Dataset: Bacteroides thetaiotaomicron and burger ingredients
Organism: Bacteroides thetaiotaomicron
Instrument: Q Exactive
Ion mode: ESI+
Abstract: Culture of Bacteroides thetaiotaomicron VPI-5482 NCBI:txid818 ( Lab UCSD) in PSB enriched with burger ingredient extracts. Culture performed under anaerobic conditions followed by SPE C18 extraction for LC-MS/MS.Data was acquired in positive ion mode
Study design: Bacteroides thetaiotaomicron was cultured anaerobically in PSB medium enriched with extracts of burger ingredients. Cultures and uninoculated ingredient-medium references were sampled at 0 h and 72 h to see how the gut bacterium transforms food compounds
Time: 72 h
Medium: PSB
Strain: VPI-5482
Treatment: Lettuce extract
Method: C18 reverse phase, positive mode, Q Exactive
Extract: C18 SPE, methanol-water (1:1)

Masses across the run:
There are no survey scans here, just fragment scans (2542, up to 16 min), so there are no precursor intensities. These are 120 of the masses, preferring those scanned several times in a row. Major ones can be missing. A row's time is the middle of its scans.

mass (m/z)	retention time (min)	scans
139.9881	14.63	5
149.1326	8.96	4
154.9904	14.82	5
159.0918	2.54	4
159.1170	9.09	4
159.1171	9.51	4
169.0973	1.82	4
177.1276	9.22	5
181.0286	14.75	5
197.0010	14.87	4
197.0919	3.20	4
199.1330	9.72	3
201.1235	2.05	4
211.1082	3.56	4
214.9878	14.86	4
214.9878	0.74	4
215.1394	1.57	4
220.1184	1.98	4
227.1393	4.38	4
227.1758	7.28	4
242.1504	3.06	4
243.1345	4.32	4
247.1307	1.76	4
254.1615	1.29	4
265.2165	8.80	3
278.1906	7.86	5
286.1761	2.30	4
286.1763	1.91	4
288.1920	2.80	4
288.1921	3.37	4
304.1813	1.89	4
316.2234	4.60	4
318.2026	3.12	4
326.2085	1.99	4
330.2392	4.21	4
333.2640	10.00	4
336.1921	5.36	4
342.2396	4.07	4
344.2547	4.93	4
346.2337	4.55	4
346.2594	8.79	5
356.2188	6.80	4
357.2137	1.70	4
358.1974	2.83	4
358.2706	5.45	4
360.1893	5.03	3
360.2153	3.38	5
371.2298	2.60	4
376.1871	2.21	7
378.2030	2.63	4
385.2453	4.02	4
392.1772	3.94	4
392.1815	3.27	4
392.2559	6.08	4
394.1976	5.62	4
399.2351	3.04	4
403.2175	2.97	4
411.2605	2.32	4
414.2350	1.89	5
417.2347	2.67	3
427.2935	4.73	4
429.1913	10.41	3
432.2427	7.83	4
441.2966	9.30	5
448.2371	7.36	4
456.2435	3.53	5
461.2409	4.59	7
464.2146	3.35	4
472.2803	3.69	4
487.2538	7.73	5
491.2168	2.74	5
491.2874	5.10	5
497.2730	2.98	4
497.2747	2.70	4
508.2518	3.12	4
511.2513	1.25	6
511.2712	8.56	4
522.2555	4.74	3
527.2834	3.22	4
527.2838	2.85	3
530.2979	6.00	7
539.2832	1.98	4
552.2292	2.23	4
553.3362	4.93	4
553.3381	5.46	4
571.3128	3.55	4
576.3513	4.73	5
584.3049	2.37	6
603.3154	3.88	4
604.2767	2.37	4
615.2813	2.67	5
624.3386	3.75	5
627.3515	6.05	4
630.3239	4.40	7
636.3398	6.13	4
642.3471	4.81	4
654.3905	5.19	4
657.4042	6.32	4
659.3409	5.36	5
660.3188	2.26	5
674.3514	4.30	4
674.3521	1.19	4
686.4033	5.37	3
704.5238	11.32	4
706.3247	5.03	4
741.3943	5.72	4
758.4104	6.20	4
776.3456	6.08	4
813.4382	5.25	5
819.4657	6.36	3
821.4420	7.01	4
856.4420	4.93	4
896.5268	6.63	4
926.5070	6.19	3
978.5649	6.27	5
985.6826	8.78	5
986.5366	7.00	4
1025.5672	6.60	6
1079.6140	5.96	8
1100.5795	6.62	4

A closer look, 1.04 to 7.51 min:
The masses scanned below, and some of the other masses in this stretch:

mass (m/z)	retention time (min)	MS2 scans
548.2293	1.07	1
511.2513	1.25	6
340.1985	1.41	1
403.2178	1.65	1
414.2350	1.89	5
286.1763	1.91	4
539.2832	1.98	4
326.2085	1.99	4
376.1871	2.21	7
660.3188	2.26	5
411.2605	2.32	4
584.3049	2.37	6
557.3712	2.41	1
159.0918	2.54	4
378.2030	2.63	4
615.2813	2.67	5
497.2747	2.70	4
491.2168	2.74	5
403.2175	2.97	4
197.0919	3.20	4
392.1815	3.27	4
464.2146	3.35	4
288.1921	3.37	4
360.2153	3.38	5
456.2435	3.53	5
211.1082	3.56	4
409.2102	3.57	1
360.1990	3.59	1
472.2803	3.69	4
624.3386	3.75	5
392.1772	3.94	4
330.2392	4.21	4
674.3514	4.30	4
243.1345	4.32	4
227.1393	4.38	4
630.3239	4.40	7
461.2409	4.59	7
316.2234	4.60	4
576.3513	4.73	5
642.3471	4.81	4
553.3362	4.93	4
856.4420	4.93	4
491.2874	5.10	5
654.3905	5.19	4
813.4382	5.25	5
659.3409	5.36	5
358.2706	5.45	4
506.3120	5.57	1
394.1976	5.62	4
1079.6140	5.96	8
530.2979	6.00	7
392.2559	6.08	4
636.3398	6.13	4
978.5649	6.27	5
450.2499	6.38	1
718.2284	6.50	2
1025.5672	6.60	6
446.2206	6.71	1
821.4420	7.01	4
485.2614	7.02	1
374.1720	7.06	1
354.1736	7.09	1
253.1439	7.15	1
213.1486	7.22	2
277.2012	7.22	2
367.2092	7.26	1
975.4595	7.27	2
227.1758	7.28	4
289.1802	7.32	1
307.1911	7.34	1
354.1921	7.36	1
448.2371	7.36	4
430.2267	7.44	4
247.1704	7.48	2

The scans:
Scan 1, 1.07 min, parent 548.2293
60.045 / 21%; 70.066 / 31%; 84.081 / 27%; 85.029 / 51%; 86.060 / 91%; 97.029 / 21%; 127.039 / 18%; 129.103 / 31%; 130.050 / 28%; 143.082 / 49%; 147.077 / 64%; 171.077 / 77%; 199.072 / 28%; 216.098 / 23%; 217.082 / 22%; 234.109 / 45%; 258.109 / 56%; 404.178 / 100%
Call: By mass alone: 171.077 C7H11N2O3+, 147.077 C5H11N2O3+, 143.082 C6H11N2O2+, 130.050 C5H8NO3+, 129.103 C6H13N2O+, 127.039 C6H7O3+, 97.029 C5H5O2+, 86.060 C4H8NO+, 85.029 C4H5O2+, 84.081 C5H10N+, 70.066 C4H8N+, 60.045 C2H6NO+. Commonly read as 84.081 (lysine or pipecolate immonium), 70.066 (proline immonium), though other structures fit. No formula scored well. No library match.

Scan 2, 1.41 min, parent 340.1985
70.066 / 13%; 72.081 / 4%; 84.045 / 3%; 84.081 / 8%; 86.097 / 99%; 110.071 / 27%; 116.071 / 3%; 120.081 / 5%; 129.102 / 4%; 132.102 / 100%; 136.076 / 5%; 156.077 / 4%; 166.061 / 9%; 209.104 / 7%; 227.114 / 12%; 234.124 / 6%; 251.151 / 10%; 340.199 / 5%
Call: Tentative composition C15H26N5O4+. This ion alone may not settle the call.
Fragment ions:
- 340.199 precursor
- 251.151 C12H19N4O2+ loss of C3H7NO2
- 234.124 C12H16N3O2+
- 227.114 C9H15N4O3+
- 209.104 C9H13N4O2+
- 166.061 C7H8N3O2+
- 156.077 C6H10N3O2+
- 136.076 C8H10NO+
- 132.102 C6H14NO2+
- 129.102 C6H13N2O+
- 120.081 C8H10N+
- 110.071 C5H8N3+
- 86.097 C5H12N+
- 84.081 C5H10N+
- 70.066 C4H8N+

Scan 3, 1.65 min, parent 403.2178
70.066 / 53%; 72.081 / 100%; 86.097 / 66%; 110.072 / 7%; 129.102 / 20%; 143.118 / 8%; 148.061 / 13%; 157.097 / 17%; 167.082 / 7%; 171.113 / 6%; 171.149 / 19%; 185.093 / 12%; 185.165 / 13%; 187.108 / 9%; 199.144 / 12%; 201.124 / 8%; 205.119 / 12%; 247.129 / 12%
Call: Tentative composition C17H31N4O7+.
Fragment ions:
- 247.129 C10H19N2O5+
- 205.119 C8H17N2O4+
- 201.124 C9H17N2O3+
- 199.144 C10H19N2O2+
- 187.108 C8H15N2O3+
- 185.165 C10H21N2O+
- 185.093 C8H13N2O3+
- 171.149 C9H19N2O+
- 171.113 C8H15N2O2+
- 167.082 C8H11N2O2+
- 157.097 C7H13N2O2+
- 148.061 C5H10NO4+
- 143.118 C7H15N2O+
- 129.102 C6H13N2O+
- 110.072 C5H8N3+
- 86.097 C5H12N+
- 72.081 C4H10N+
- 70.066 C4H8N+

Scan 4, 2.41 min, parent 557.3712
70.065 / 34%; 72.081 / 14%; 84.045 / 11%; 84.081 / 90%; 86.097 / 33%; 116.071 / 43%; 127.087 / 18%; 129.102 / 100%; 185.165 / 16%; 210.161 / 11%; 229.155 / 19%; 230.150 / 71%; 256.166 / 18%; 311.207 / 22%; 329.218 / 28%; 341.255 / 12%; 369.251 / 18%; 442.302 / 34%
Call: By mass alone: 129.102 C6H13N2O+, 127.087 C6H11N2O+, 116.071 C5H10NO2+, 86.097 C5H12N+, 84.081 C5H10N+, 84.045 C4H6NO+, 72.081 C4H10N+, 70.065 C4H8N+. Commonly read as 86.097 (leucine or isoleucine immonium), 84.081 (lysine or pipecolate immonium), 70.065 (proline immonium), though other structures fit. No formula scored well. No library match.

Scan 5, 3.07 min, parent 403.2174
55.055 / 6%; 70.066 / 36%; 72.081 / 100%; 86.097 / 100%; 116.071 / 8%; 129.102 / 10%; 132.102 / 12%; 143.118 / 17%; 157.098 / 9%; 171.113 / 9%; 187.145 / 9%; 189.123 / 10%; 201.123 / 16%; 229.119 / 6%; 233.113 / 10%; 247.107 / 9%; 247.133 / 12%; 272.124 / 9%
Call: By mass alone: 171.113 C8H15N2O2+, 157.098 C7H13N2O2+, 143.118 C7H15N2O+, 132.102 C6H14NO2+, 129.102 C6H13N2O+, 116.071 C5H10NO2+, 86.097 C5H12N+, 72.081 C4H10N+, 70.066 C4H8N+, 55.055 C4H7+. Commonly read as 86.097 (leucine or isoleucine immonium), 70.066 (proline immonium), though other structures fit. No formula scored well. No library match.

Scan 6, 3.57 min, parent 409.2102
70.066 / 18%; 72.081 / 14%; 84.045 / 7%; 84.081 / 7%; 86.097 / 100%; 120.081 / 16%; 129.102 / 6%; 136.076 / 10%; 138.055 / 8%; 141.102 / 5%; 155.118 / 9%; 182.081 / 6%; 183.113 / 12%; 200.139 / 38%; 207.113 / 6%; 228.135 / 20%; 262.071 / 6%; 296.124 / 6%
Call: Tentatively Asn-Ile-Tyr, CCC(C)C(NC(=O)C(N)CC(N)=O)C(=O)NC(Cc1ccc(O)cc1)C(=O)O or a related isomer (C19H28N4O6, [M+H]+).
Fragment ions:
- 296.124 C13H18N3O5+
- 262.071 C13H12NO5+
- 228.135 C10H18N3O3+
- 207.113 C11H15N2O2+
- 200.139 C9H18N3O2+
- 183.113 C9H15N2O2+
- 182.081 C9H12NO3+
- 155.118 C8H15N2O+
- 141.102 C7H13N2O+
- 138.055 C7H8NO2+
- 136.076 C8H10NO+
- 129.102 C6H13N2O+
- 120.081 C8H10N+
- 86.097 C5H12N+
- 84.081 C5H10N+
- 84.045 C4H6NO+
- 72.081 C4H10N+
- 70.066 C4H8N+
Ranked candidates for C19H28N4O6 [M+H]+:
- 0.17 Asn-Ile-Tyr, CCC(C)C(NC(=O)C(N)CC(N)=O)C(=O)NC(Cc1ccc(O)cc1)C(=O)O
- 0.04 Asn-Leu-Tyr, CC(C)CC(NC(=O)C(N)CC(N)=O)C(=O)NC(Cc1ccc(O)cc1)C(=O)O
- 0.04 Ile-Asn-Tyr, CCC(C)C(N)C(=O)NC(CC(N)=O)C(=O)NC(Cc1ccc(O)cc1)C(=O)O
- 0.75 something else

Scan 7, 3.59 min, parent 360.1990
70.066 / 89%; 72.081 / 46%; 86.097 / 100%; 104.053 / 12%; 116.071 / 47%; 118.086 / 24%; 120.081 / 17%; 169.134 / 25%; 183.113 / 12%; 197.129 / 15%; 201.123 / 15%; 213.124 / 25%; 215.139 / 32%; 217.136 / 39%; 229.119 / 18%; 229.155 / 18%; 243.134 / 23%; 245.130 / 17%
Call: By mass alone: 169.134 C9H17N2O+, 120.081 C8H10N+, 118.086 C5H12NO2+, 116.071 C5H10NO2+, 86.097 C5H12N+, 72.081 C4H10N+, 70.066 C4H8N+. Commonly read as 120.081 (phenylalanine immonium), 86.097 (leucine or isoleucine immonium), 70.066 (proline immonium), though other structures fit. No formula scored well. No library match.

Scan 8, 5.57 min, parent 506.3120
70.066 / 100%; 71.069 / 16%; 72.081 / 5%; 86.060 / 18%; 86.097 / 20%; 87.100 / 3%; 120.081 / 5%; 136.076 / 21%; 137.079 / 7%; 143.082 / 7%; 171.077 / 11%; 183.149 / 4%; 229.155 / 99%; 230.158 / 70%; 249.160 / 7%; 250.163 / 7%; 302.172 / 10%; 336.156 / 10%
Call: By mass alone: 171.077 C7H11N2O3+, 143.082 C6H11N2O2+, 136.076 C8H10NO+, 86.097 C5H12N+, 86.060 C4H8NO+, 70.066 C4H8N+. Commonly read as 136.076 (tyrosine immonium), 86.097 (leucine or isoleucine immonium), 70.066 (proline immonium), though other structures fit. No formula scored well. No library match.

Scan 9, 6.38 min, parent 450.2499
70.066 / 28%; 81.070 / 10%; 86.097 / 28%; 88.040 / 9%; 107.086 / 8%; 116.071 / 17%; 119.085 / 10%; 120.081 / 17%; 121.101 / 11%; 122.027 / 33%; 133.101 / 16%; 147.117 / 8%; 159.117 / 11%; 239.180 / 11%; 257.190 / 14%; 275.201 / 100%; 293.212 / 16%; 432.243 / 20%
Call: By mass alone: 159.117 C12H15+, 147.117 C11H15+, 133.101 C10H13+, 121.101 C9H13+, 120.081 C8H10N+, 119.085 C9H11+, 116.071 C5H10NO2+, 107.086 C8H11+, 88.040 C3H6NO2+, 86.097 C5H12N+, 81.070 C6H9+, 70.066 C4H8N+. Commonly read as 120.081 (phenylalanine immonium), 86.097 (leucine or isoleucine immonium), 70.066 (proline immonium), though other structures fit. No formula scored well. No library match.

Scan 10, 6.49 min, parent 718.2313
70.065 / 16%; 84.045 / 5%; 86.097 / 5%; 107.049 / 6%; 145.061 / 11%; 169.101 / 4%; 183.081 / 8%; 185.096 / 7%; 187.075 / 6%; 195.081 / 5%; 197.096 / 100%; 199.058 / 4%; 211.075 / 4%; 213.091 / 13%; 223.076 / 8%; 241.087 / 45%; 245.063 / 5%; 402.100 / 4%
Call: By mass alone: 145.061 C5H9N2O3+, 107.049 C7H7O+, 70.065 C4H8N+. Commonly read as 70.065 (proline immonium), though other structures fit. No formula scored well. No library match.

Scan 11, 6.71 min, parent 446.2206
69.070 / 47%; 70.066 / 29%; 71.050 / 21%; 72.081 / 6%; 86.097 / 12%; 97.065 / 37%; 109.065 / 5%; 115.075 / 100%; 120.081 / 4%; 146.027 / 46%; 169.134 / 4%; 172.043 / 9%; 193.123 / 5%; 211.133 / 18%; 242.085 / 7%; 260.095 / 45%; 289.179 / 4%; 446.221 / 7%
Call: Tentative composition C21H36NO7S+.
Fragment ions:
- 446.221 precursor
- 289.179 C18H25O3+
- 260.095 C11H18NO4S+
- 242.085 C11H16NO3S+
- 211.133 C12H19O3+
- 193.123 C12H17O2+
- 172.043 C7H10NO2S+
- 146.027 C5H8NO2S+
- 120.081 C8H10N+
- 115.075 C6H11O2+
- 109.065 C7H9O+
- 97.065 C6H9O+
- 86.097 C5H12N+
- 72.081 C4H10N+
- 71.050 C4H7O+
- 70.066 C4H8N+
- 69.070 C5H9+

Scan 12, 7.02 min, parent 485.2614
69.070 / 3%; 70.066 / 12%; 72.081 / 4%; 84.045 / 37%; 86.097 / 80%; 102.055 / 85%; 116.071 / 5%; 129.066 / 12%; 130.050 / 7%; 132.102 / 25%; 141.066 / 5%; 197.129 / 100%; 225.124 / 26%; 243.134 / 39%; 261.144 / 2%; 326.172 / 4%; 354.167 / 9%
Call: Likely formula C22H36N4O8 ([M+H]+, ion C22H37N4O8+).
Fragment ions:
- 326.172 C15H24N3O5+
- 243.134 C11H19N2O4+
- 225.124 C11H17N2O3+
- 197.129 C10H17N2O2+
- 141.066 C6H9N2O2+
- 132.102 C6H14NO2+
- 130.050 C5H8NO3+
- 129.066 C5H9N2O2+
- 116.071 C5H10NO2+
- 102.055 C4H8NO2+
- 86.097 C5H12N+
- 84.045 C4H6NO+
- 72.081 C4H10N+
- 70.066 C4H8N+

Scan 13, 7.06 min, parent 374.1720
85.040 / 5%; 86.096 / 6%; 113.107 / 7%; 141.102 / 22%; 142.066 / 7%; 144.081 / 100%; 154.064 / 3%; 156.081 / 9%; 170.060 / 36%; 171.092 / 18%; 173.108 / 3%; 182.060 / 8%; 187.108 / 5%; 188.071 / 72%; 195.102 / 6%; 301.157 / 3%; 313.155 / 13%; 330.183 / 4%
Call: Likely formula C19H23N3O5 ([M+H]+, ion C19H24N3O5+).
Fragment ions:
- 313.155 C18H21N2O3+ loss of CH3NO2
- 195.102 C11H15O3+
- 188.071 C11H10NO2+
- 187.108 C8H15N2O3+
- 182.060 C12H8NO+
- 171.092 C11H11N2+
- 170.060 C11H8NO+
- 156.081 C11H10N+
- 144.081 C10H10N+
- 142.066 C10H8N+
- 141.102 C7H13N2O+
- 113.107 C6H13N2+
- 86.096 C5H12N+
- 85.040 C3H5N2O+

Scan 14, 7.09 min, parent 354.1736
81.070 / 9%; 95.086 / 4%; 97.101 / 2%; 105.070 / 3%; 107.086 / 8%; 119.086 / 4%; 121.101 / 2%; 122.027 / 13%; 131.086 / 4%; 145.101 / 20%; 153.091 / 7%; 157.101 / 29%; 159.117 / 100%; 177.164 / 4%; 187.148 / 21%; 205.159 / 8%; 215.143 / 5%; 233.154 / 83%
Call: Composition C18H28NO4S+; not identified further.
Fragment ions:
- 233.154 C15H21O2+
- 215.143 C15H19O+
- 205.159 C14H21O+
- 187.148 C14H19+
- 177.164 C13H21+
- 159.117 C12H15+
- 157.101 C12H13+
- 153.091 C9H13O2+
- 145.101 C11H13+
- 122.027 C3H8NO2S+
- 119.086 C9H11+
- 107.086 C8H11+
- 81.070 C6H9+

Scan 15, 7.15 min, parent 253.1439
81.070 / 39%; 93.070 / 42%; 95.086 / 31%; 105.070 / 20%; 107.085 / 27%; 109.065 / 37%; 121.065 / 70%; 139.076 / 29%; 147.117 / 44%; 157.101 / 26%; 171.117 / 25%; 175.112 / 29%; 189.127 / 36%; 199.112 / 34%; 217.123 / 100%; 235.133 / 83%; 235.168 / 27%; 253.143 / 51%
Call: Composition C14H21O4+; not identified further.
Fragment ions:
- 253.143 precursor
- 235.133 C14H19O3+ loss of H2O
- 217.123 C14H17O2+ loss of 2 H2O
- 199.112 C14H15O+ loss of 3 H2O
- 189.127 C13H17O+ loss of CH2O2 + H2O
- 175.112 C12H15O+ loss of C2H6O3
- 171.117 C13H15+
- 157.101 C12H13+
- 147.117 C11H15+
- 139.076 C8H11O2+
- 121.065 C8H9O+
- 109.065 C7H9O+
- 107.085 C8H11+
- 105.070 C8H9+
- 95.086 C7H11+
- 93.070 C7H9+
- 81.070 C6H9+

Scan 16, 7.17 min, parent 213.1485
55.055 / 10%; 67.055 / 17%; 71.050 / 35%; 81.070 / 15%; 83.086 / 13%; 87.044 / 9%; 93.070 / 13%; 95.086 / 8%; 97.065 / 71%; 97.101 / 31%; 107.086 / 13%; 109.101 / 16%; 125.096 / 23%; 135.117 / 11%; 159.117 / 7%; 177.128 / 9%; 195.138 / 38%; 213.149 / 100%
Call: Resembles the [M+H-H2O]+ spectrum of 12-Hydroxy lauric acid (O=C(O)CCCCCCCCCCCO, m/z 199.1693); the precursor differs by +O -H2. 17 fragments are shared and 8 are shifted. Ion formula C12H21O3+. The formula is firmer than the structure.
Fragment ions:
- 213.149 precursor
- 195.138 C12H19O2+ loss of H2O
- 177.128 C12H17O+ loss of 2 H2O
- 135.117 C10H15+ loss of C2H6O3
- 125.096 C8H13O+ loss of C4H8O2
- 109.101 C8H13+
- 107.086 C8H11+
- 97.101 C7H13+
- 97.065 C6H9O+
- 95.086 C7H11+
- 93.070 C7H9+
- 87.044 C4H7O2+
- 83.086 C6H11+
- 81.070 C6H9+
- 71.050 C4H7O+
- 67.055 C5H7+
- 55.055 C4H7+

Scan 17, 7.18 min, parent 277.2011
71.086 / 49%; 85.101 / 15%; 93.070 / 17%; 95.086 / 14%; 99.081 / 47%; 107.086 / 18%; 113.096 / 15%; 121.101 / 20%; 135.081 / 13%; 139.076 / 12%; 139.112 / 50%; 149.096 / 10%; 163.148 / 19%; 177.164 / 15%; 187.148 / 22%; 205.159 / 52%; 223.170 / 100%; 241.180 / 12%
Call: Likely formula C14H28O5 ([M+H]+, ion C14H29O5+).
Fragment ions:
- 241.180 C14H25O3+ loss of 2 H2O
- 223.170 C14H23O2+ loss of 3 H2O
- 205.159 C14H21O+
- 187.148 C14H19+
- 177.164 C13H21+
- 163.148 C12H19+
- 149.096 C10H13O+
- 139.112 C9H15O+
- 139.076 C8H11O2+
- 135.081 C9H11O+
- 121.101 C9H13+
- 113.096 C7H13O+
- 107.086 C8H11+
- 99.081 C6H11O+
- 95.086 C7H11+
- 93.070 C7H9+
- 85.101 C6H13+
- 71.086 C5H11+

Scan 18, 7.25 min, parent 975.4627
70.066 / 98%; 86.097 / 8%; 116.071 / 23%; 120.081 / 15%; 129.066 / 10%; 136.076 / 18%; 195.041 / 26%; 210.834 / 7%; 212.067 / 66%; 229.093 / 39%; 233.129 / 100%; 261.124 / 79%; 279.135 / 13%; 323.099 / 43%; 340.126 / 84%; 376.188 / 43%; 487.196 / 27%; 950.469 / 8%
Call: Likely formula C47H62N10O13 ([M+H]+, ion C47H63N10O13+).
Fragment ions:
- 323.099 C13H15N4O6+
- 261.124 C14H17N2O3+
- 233.129 C13H17N2O2+
- 229.093 C8H13N4O4+
- 212.067 C8H10N3O4+
- 136.076 C8H10NO+
- 129.066 C5H9N2O2+
- 120.081 C8H10N+
- 116.071 C5H10NO2+
- 86.097 C5H12N+
- 70.066 C4H8N+

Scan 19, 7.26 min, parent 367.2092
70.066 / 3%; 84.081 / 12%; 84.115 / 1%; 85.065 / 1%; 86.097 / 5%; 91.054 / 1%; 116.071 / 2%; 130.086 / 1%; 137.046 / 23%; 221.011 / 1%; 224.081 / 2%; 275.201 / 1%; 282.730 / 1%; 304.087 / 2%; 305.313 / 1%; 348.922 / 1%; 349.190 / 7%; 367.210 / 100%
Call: By mass alone: 137.046 C5H5N4O+, 130.086 C6H12NO2+, 116.071 C5H10NO2+, 91.054 C7H7+, 86.097 C5H12N+, 85.065 C5H9O+, 84.081 C5H10N+, 70.066 C4H8N+. Commonly read as 86.097 (leucine or isoleucine immonium), 84.081 (lysine or pipecolate immonium), though other structures fit. Candidate ion formulas, none certain: C16H27N6O4+ 0.37. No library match.

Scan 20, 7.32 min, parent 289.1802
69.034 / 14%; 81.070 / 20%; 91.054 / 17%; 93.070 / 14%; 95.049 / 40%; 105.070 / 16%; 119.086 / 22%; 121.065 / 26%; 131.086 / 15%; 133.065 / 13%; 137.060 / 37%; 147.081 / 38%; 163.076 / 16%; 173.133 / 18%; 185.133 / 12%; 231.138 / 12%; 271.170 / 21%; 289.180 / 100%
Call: Precursor loses H2O to 271.170. By mass alone: 173.133 C13H17+, 131.086 C10H11+, 121.065 C8H9O+, 119.086 C9H11+, 105.070 C8H9+, 95.049 C6H7O+, 93.070 C7H9+, 91.054 C7H7+, 81.070 C6H9+, 69.034 C4H5O+. Commonly read as 91.054 (benzyl or tropylium), though other structures fit. No formula scored well. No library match.

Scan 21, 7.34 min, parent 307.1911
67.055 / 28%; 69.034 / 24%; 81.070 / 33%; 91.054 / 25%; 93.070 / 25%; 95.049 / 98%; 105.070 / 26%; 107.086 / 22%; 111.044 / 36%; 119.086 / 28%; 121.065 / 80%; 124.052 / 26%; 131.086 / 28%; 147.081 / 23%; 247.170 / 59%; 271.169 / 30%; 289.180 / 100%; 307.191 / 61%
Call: Composition C18H27O4+; not identified further.
Fragment ions:
- 307.191 precursor
- 289.180 C18H25O3+ loss of H2O
- 271.169 C18H23O2+ loss of 2 H2O
- 247.170 C16H23O2+ loss of C2H4O2
- 147.081 C10H11O+
- 131.086 C10H11+
- 124.052 C7H8O2+•
- 121.065 C8H9O+
- 119.086 C9H11+
- 111.044 C6H7O2+
- 107.086 C8H11+
- 105.070 C8H9+
- 95.049 C6H7O+
- 93.070 C7H9+
- 91.054 C7H7+
- 81.070 C6H9+
- 69.034 C4H5O+
- 67.055 C5H7+

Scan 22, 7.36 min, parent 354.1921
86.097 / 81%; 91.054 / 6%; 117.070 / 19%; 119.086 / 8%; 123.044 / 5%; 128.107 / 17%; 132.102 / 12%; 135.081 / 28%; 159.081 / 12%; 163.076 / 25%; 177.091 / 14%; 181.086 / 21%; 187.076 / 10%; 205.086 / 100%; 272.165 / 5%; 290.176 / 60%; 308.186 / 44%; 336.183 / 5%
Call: Likely formula C18H27NO6 ([M+H]+, ion C18H28NO6+).
Fragment ions:
- 308.186 C17H26NO4+ loss of CH2O2
- 290.176 C17H24NO3+ loss of CH2O2 + H2O
- 272.165 C17H22NO2+
- 205.086 C12H13O3+
- 187.076 C12H11O2+
- 181.086 C10H13O3+
- 177.091 C11H13O2+
- 163.076 C10H11O2+
- 159.081 C11H11O+
- 135.081 C9H11O+
- 132.102 C6H14NO2+
- 128.107 C7H14NO+
- 123.044 C7H7O2+
- 119.086 C9H11+
- 117.070 C9H9+
- 91.054 C7H7+
- 86.097 C5H12N+
Ranked candidates for C18H27NO6 [M+H]+:
- 0.47 CCC(C)C(NC(=O)CC1CCC(=O)C1CC=CCC(=O)O)C(=O)O
- 0.53 something else

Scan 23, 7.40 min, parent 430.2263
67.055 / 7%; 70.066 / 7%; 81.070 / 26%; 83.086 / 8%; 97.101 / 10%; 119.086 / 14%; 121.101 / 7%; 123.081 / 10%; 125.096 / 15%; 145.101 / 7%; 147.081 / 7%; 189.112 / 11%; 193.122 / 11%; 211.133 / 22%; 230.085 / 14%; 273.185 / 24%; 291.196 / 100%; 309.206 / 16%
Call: Likely formula C21H35NO6S ([M+H]+, ion C21H36NO6S+).
Fragment ions:
- 309.206 C18H29O4+
- 291.196 C18H27O3+
- 273.185 C18H25O2+
- 230.085 C10H16NO3S+
- 211.133 C12H19O3+
- 193.122 C12H17O2+
- 189.112 C9H17O4+
- 147.081 C10H11O+
- 145.101 C11H13+
- 125.096 C8H13O+
- 123.081 C8H11O+
- 121.101 C9H13+
- 119.086 C9H11+
- 97.101 C7H13+
- 83.086 C6H11+
- 81.070 C6H9+
- 70.066 C4H8N+
- 67.055 C5H7+

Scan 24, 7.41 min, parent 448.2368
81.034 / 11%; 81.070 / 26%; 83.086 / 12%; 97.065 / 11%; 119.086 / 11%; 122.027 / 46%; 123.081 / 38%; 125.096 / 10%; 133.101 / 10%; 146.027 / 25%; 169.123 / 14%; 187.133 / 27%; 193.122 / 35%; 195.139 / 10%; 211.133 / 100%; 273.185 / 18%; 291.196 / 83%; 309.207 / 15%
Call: Likely formula C21H37NO7S ([M+H]+, ion C21H38NO7S+).
Fragment ions:
- 309.207 C18H29O4+
- 291.196 C18H27O3+
- 273.185 C18H25O2+
- 211.133 C12H19O3+
- 195.139 C12H19O2+
- 193.122 C12H17O2+
- 187.133 C10H19O3+
- 169.123 C10H17O2+
- 146.027 C5H8NO2S+
- 133.101 C10H13+
- 125.096 C8H13O+
- 123.081 C8H11O+
- 122.027 C3H8NO2S+
- 119.086 C9H11+
- 97.065 C6H9O+
- 83.086 C6H11+
- 81.070 C6H9+
- 81.034 C5H5O+

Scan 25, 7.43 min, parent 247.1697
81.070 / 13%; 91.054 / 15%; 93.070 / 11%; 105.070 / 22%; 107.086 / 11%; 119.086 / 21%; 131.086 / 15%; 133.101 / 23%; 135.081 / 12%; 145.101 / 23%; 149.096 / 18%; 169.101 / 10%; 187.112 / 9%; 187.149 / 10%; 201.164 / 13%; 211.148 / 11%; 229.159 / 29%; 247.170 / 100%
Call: Composition C16H23O2+; not identified further.
Fragment ions:
- 247.170 precursor
- 229.159 C16H21O+ loss of H2O
- 211.148 C16H19+ loss of 2 H2O
- 201.164 C15H21+ loss of CH2O2
- 187.149 C14H19+ loss of C2H4O2
- 187.112 C13H15O+ loss of C3H8O
- 169.101 C13H13+
- 149.096 C10H13O+ loss of C6H10O
- 145.101 C11H13+
- 135.081 C9H11O+
- 133.101 C10H13+
- 131.086 C10H11+
- 119.086 C9H11+
- 107.086 C8H11+
- 105.070 C8H9+
- 93.070 C7H9+
- 91.054 C7H7+
- 81.070 C6H9+

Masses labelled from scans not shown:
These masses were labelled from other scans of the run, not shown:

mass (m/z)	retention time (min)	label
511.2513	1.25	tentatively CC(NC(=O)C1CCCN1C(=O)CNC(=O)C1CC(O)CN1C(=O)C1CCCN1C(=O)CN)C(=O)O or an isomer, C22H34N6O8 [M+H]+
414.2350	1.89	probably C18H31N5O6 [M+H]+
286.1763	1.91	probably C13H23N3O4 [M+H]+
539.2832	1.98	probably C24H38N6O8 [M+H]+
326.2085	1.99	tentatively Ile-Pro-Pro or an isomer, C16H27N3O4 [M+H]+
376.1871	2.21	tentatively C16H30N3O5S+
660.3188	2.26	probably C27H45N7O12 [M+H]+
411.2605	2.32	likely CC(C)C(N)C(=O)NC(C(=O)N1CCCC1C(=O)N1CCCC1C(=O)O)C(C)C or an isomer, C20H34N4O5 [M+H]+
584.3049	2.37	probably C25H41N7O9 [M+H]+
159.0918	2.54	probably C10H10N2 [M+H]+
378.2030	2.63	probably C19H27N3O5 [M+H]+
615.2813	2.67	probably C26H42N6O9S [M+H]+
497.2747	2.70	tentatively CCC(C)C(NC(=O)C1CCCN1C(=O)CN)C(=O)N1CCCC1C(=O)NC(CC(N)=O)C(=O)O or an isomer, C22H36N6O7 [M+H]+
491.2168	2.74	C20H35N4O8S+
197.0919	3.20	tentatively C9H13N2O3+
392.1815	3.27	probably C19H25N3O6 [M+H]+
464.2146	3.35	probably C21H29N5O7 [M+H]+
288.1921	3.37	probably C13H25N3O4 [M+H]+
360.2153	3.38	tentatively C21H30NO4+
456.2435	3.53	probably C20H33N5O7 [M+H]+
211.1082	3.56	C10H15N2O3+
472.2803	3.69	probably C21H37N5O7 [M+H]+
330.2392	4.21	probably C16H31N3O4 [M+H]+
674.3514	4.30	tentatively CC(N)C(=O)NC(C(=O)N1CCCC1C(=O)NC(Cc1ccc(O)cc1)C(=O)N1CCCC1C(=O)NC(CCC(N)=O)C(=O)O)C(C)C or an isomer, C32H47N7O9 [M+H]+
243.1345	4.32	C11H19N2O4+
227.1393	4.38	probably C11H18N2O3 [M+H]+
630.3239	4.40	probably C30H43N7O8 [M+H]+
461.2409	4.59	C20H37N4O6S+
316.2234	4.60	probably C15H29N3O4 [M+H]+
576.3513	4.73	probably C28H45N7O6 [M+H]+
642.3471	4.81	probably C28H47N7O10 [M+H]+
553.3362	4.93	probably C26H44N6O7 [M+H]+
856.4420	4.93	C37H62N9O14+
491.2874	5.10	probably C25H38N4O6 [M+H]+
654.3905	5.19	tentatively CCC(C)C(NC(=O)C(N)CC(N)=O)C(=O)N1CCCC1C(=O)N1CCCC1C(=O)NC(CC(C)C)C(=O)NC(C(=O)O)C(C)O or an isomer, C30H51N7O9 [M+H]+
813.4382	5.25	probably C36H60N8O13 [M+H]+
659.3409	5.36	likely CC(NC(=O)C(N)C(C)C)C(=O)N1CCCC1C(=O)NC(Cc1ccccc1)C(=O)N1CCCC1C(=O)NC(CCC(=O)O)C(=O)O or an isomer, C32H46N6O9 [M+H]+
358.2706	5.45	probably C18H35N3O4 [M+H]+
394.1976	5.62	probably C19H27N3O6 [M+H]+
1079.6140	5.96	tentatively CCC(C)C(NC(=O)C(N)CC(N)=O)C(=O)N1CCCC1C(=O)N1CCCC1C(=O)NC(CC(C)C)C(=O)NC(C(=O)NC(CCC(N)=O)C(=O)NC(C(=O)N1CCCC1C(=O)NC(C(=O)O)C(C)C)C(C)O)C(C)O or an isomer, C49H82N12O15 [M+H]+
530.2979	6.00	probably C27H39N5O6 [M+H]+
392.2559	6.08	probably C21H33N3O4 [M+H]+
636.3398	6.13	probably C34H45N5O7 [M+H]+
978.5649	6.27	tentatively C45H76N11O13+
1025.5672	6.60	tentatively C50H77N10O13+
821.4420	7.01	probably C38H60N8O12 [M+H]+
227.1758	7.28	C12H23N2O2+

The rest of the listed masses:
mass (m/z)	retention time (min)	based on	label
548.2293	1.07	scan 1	not assigned
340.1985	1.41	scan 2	tentatively C15H26N5O4+
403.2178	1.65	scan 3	tentatively C17H31N4O7+
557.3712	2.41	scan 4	not assigned
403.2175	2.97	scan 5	not assigned
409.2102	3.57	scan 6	tentatively Asn-Ile-Tyr or an isomer, C19H28N4O6 [M+H]+
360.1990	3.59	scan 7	not assigned
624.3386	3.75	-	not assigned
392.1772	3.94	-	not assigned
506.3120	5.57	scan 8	not assigned
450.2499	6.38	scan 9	not assigned
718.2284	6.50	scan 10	not assigned
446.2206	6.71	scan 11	tentatively C21H36NO7S+
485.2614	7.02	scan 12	probably C22H36N4O8 [M+H]+
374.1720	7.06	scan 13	probably C19H23N3O5 [M+H]+
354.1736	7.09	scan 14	C18H28NO4S+
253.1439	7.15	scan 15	C14H21O4+
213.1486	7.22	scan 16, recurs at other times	C12H21O3+ (perhaps background, or a peak's tail)
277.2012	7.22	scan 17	probably C14H28O5 [M+H]+
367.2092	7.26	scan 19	not assigned
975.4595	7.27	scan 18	probably C47H62N10O13 [M+H]+
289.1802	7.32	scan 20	not assigned
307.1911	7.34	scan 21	C18H27O4+
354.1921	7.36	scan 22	probably C18H27NO6 [M+H]+
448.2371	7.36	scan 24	probably C21H37NO7S [M+H]+
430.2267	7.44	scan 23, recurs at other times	probably C21H35NO6S [M+H]+ (perhaps background, or a peak's tail)
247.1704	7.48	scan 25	C16H23O2+